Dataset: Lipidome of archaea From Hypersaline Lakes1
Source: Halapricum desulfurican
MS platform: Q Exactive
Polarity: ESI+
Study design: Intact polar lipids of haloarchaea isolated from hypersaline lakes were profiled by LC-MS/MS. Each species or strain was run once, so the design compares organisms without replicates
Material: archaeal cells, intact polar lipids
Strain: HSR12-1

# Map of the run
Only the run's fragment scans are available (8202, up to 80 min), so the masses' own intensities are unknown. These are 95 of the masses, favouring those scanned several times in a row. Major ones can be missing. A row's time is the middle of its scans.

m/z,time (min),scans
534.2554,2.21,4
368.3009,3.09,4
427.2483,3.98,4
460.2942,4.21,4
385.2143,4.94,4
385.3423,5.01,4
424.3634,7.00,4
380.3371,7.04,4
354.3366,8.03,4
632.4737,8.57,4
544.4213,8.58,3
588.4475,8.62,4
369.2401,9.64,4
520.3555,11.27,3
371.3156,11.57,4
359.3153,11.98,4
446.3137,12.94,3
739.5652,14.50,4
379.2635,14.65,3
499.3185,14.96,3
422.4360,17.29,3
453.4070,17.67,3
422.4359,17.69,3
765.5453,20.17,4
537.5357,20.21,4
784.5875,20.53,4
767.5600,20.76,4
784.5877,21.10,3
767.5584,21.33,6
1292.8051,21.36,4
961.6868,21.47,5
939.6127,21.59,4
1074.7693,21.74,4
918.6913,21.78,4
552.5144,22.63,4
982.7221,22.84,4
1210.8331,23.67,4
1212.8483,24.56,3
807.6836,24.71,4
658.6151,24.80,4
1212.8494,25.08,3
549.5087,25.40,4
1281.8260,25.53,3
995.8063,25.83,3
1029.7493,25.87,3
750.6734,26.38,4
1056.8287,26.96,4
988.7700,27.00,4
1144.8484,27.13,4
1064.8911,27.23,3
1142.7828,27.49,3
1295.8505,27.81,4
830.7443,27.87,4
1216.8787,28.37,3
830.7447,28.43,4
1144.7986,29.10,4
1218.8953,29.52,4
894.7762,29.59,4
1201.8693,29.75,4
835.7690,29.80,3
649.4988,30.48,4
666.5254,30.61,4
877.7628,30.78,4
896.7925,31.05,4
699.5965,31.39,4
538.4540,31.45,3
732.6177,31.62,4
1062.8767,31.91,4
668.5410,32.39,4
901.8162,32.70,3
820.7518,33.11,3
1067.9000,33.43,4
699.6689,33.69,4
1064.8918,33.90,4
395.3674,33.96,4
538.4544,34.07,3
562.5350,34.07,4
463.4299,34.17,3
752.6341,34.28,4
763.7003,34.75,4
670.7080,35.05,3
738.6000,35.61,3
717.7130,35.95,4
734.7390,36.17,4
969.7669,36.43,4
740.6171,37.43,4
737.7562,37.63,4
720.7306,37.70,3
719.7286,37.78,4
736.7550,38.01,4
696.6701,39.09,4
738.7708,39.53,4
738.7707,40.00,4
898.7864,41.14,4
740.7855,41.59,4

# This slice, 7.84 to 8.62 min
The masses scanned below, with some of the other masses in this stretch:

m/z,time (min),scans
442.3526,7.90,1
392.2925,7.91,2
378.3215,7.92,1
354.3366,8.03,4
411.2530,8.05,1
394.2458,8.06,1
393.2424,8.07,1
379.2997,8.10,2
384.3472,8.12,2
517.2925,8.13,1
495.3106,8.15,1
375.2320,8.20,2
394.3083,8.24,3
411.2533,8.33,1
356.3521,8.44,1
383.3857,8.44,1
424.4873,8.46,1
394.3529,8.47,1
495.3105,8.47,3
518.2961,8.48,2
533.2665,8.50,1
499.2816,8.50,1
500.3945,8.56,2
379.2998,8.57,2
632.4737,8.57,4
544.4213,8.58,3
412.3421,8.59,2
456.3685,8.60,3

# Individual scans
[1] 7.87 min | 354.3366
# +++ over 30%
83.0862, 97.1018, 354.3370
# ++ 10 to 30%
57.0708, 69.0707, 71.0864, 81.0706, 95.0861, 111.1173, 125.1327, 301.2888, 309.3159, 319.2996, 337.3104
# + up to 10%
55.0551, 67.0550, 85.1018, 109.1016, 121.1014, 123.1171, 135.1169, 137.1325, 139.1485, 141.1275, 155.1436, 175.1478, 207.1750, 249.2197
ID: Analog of FA 22:1 amide; mass difference +15.9949, +O. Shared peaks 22, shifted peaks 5. So [M+H]+ of C22H43NO2. The scaffold is a hypothesis.
Assigned peaks: 55.0551 C4H7+; 57.0708 C4H9+; 67.0550 C5H7+; 69.0707 C5H9+; 71.0864 C5H11+; 81.0706 C6H9+; 83.0862 C6H11+; 85.1018 C6H13+; 95.0861 C7H11+; 97.1018 C7H13+; 109.1016 C8H13+; 111.1173 C8H15+; 121.1014 C9H13+; 123.1171 C9H15+; 125.1327 C9H17+; 135.1169 C10H15+; 137.1325 C10H17+; 141.1275 C9H17O+; 354.3370 C22H44NO2+ (precursor)

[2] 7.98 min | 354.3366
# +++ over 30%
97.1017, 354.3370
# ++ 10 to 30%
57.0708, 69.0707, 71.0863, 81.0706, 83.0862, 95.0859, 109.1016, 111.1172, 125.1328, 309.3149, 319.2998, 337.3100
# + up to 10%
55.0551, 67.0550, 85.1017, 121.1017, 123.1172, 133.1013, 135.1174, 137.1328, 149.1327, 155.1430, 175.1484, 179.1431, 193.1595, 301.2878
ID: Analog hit: FA 22:1 amide | [M+H]+ | delta +15.9949 | +O. 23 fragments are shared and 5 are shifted. So [M+H]+ of C22H43NO2. The scaffold is a hypothesis.
Assigned peaks: 55.0551 C4H7+; 57.0708 C4H9+; 67.0550 C5H7+; 69.0707 C5H9+; 71.0863 C5H11+; 81.0706 C6H9+; 83.0862 C6H11+; 85.1017 C6H13+; 95.0859 C7H11+; 97.1017 C7H13+; 109.1016 C8H13+; 111.1172 C8H15+; 121.1017 C9H13+; 123.1172 C9H15+; 125.1328 C9H17+; 135.1174 C10H15+; 137.1328 C10H17+; 149.1327 C11H17+; 179.1431 C12H19O+; 193.1595 C13H21O+; 354.3370 C22H44NO2+ (precursor)

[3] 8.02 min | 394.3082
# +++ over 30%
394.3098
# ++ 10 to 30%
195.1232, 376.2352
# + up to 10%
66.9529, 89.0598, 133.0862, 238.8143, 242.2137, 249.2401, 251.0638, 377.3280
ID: By mass alone: 133.0862 C6H13O3+, 89.0598 C4H9O2+. No formula scored well. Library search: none.

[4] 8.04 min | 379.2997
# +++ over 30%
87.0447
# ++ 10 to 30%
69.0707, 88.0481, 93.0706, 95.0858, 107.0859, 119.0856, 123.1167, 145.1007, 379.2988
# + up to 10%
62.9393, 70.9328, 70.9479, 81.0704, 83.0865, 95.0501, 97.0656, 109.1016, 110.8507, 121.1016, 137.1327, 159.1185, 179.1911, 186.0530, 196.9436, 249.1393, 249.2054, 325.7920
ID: By mass alone: 137.1327 C10H17+, 121.1016 C9H13+, 119.0856 C9H11+, 109.1016 C8H13+, 107.0859 C8H11+, 97.0656 C6H9O+, 95.0858 C7H11+, 93.0706 C7H9+, 87.0447 C4H7O2+, 81.0704 C6H9+. No formula scored well. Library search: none.

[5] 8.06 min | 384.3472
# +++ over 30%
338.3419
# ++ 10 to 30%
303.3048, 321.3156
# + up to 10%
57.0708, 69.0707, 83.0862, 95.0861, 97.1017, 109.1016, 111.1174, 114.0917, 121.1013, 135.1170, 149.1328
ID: Ion formula C23H46NO3+; adduct and structure open.

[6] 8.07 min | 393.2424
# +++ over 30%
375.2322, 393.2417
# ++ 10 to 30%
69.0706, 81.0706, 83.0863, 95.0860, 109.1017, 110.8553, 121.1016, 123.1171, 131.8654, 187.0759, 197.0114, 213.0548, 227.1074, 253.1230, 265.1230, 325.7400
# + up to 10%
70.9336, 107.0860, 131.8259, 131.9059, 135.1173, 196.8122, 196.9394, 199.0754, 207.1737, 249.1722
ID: Precursor loses H2O to 375.2322. By mass alone: 135.1173 C10H15+, 123.1171 C9H15+, 121.1016 C9H13+, 109.1017 C8H13+, 107.0860 C8H11+, 95.0860 C7H11+, 83.0863 C6H11+, 81.0706 C6H9+, 69.0706 C5H9+. No formula scored well. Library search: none.

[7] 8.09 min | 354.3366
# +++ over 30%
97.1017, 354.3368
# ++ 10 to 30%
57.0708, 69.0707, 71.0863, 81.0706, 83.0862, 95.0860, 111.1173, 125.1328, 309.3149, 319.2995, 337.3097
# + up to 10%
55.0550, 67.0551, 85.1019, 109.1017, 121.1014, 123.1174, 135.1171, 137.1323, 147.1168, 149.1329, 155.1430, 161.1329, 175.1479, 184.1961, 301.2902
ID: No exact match. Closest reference: FA 22:1 amide ([M+H]+ 338.3417), shifted by +15.9949 (+O). (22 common, 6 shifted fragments) Formula C22H43NO2, [M+H]+. The formula is firmer than the structure.
Assigned peaks: 55.0550 C4H7+; 57.0708 C4H9+; 67.0551 C5H7+; 69.0707 C5H9+; 71.0863 C5H11+; 81.0706 C6H9+; 83.0862 C6H11+; 85.1019 C6H13+; 95.0860 C7H11+; 97.1017 C7H13+; 109.1017 C8H13+; 111.1173 C8H15+; 121.1014 C9H13+; 123.1174 C9H15+; 125.1328 C9H17+; 135.1171 C10H15+; 137.1323 C10H17+; 149.1329 C11H17+; 354.3368 C22H44NO2+ (precursor)

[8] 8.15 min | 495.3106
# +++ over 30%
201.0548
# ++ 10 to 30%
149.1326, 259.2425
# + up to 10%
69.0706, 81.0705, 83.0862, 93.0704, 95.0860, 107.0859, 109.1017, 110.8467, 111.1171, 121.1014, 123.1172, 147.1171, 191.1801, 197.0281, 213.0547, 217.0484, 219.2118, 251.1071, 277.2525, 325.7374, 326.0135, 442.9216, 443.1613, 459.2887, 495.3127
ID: By mass alone: 121.1014 C9H13+, 111.1171 C8H15+, 109.1017 C8H13+, 107.0859 C8H11+, 95.0860 C7H11+, 83.0862 C6H11+, 81.0705 C6H9+, 69.0706 C5H9+. No formula scored well. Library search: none.

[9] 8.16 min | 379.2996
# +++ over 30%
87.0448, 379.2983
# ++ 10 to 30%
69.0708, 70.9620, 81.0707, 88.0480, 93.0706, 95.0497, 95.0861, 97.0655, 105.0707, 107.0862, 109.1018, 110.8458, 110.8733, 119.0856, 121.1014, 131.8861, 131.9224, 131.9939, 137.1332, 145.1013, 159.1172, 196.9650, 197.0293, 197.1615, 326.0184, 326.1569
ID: By mass alone: 159.1172 C12H15+, 137.1332 C10H17+, 121.1014 C9H13+, 119.0856 C9H11+, 109.1018 C8H13+, 107.0862 C8H11+, 105.0707 C8H9+, 97.0655 C6H9O+, 95.0861 C7H11+, 95.0497 C6H7O+, 93.0706 C7H9+, 87.0448 C4H7O2+, 81.0707 C6H9+. No formula scored well. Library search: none.

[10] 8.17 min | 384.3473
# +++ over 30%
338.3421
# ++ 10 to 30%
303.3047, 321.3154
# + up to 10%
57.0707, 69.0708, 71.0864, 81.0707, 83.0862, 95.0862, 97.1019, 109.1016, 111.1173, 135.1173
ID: Ion formula C23H46NO3+; adduct and structure open.

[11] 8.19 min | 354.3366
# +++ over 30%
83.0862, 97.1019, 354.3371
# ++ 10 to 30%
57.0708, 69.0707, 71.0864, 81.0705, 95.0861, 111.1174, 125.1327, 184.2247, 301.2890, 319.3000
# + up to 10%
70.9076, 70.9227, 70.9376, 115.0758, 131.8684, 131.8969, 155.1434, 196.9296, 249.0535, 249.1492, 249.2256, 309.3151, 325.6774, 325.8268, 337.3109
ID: Ion formula probably C22H44NO2+. This scan alone may not settle the call. (p = 0.90).
Assigned peaks: 57.0708 C4H9+; 69.0707 C5H9+; 71.0864 C5H11+; 81.0705 C6H9+; 83.0862 C6H11+; 95.0861 C7H11+; 97.1019 C7H13+; 111.1174 C8H15+; 115.0758 C6H11O2+; 125.1327 C9H17+; 155.1434 C10H19O+; 337.3109 C22H41O2+ (NH3 lost); 354.3371 C22H44NO2+ (precursor)

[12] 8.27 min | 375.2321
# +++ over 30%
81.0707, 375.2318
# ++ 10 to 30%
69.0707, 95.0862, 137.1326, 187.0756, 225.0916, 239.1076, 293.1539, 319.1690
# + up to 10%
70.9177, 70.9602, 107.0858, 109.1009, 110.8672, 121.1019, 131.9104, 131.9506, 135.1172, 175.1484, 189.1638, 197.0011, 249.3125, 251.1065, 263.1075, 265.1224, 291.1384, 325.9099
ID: Ion formula probably C26H31O2+. (p = 0.78).
Assigned peaks: 69.0707 C5H9+; 81.0707 C6H9+; 95.0862 C7H11+; 107.0858 C8H11+; 109.1009 C8H13+; 121.1019 C9H13+; 135.1172 C10H15+; 137.1326 C10H17+; 175.1484 C13H19+; 187.0756 C12H11O2+; 189.1638 C14H21+; 225.0916 C15H13O2+; 239.1076 C16H15O2+; 263.1075 C18H15O2+; 291.1384 C20H19O2+ (C6H12 lost); 375.2318 C26H31O2+ (precursor)

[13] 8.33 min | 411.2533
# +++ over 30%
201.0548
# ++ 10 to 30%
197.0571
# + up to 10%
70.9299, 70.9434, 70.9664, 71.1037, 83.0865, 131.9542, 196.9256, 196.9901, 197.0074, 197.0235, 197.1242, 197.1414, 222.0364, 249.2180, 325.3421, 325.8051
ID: Ion formula probably C26H35O4+. (p = 0.61).
Assigned peaks: 83.0865 C6H11+; 201.0548 C12H9O3+

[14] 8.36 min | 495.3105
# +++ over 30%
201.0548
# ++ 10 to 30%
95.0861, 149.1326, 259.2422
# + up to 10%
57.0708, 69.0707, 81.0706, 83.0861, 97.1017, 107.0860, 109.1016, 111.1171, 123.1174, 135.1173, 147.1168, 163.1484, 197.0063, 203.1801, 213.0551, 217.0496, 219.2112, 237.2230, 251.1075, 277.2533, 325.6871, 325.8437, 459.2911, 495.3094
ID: By mass alone: 109.1016 C8H13+, 107.0860 C8H11+, 95.0861 C7H11+, 83.0861 C6H11+, 81.0706 C6H9+. No formula scored well. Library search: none.

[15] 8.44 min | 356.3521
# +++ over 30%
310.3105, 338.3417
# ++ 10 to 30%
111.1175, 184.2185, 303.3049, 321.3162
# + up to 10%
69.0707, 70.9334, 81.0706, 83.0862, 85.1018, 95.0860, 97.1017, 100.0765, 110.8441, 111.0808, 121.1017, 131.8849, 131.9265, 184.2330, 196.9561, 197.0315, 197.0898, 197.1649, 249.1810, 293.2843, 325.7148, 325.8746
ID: Ion formula C22H46NO2+; adduct and structure open.

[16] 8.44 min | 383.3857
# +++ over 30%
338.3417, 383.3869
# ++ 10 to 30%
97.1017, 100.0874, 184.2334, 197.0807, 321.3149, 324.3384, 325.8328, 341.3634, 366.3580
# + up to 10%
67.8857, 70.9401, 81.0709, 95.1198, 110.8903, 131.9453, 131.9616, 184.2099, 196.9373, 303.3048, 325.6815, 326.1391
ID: By mass alone: 100.0874 C4H10N3+, 97.1017 C7H13+. No formula scored well. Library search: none.

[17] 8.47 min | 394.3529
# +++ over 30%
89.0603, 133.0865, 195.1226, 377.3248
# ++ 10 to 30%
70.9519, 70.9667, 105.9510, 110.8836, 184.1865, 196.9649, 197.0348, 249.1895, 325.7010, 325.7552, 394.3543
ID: Ion formula probably C21H48NO5+. The call may need more than this one scan.

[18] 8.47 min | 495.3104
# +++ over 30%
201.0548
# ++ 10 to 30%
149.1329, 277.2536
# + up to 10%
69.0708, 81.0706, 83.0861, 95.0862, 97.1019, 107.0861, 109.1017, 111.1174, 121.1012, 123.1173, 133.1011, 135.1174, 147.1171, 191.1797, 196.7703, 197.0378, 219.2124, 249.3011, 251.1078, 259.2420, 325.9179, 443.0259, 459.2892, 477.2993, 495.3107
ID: By mass alone: 149.1329 C11H17+, 147.1171 C11H15+, 123.1173 C9H15+, 109.1017 C8H13+, 107.0861 C8H11+, 95.0862 C7H11+, 83.0861 C6H11+. No formula scored well. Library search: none.

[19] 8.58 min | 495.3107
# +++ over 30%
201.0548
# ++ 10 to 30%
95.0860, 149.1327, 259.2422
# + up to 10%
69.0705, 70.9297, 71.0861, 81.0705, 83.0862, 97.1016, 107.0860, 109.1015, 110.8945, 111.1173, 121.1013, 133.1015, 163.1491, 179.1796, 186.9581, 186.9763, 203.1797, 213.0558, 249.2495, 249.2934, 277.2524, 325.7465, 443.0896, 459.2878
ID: By mass alone: 149.1327 C11H17+, 121.1013 C9H13+, 111.1173 C8H15+, 109.1015 C8H13+, 107.0860 C8H11+, 95.0860 C7H11+, 83.0862 C6H11+, 81.0705 C6H9+. No formula scored well. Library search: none.

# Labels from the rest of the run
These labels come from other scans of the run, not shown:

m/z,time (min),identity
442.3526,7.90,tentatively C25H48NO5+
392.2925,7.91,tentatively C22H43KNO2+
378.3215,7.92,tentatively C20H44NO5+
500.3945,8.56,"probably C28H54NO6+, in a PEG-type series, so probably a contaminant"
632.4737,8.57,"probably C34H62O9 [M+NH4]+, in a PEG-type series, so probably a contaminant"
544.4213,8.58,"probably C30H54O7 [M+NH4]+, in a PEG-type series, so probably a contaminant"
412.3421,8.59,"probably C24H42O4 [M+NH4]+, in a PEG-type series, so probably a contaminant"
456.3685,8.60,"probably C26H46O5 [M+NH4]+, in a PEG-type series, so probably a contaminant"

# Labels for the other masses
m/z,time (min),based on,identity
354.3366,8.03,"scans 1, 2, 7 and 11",probably C22H43NO2 [M+H]+
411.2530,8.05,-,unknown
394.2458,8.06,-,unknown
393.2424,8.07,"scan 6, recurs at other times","unknown (perhaps background, or a peak's tail)"
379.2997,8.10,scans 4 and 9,unknown
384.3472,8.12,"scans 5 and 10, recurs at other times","probably C23H46NO3+ (perhaps background, or a peak's tail)"
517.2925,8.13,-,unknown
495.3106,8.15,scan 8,unknown
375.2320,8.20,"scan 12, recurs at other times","tentatively C26H31O2+ (perhaps background, or a peak's tail)"
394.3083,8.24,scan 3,unknown
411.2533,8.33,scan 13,tentatively C26H35O4+
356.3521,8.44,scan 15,probably C22H46NO2+
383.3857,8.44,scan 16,unknown
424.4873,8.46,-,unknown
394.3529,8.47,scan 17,tentatively C21H48NO5+
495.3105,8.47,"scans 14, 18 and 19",unknown
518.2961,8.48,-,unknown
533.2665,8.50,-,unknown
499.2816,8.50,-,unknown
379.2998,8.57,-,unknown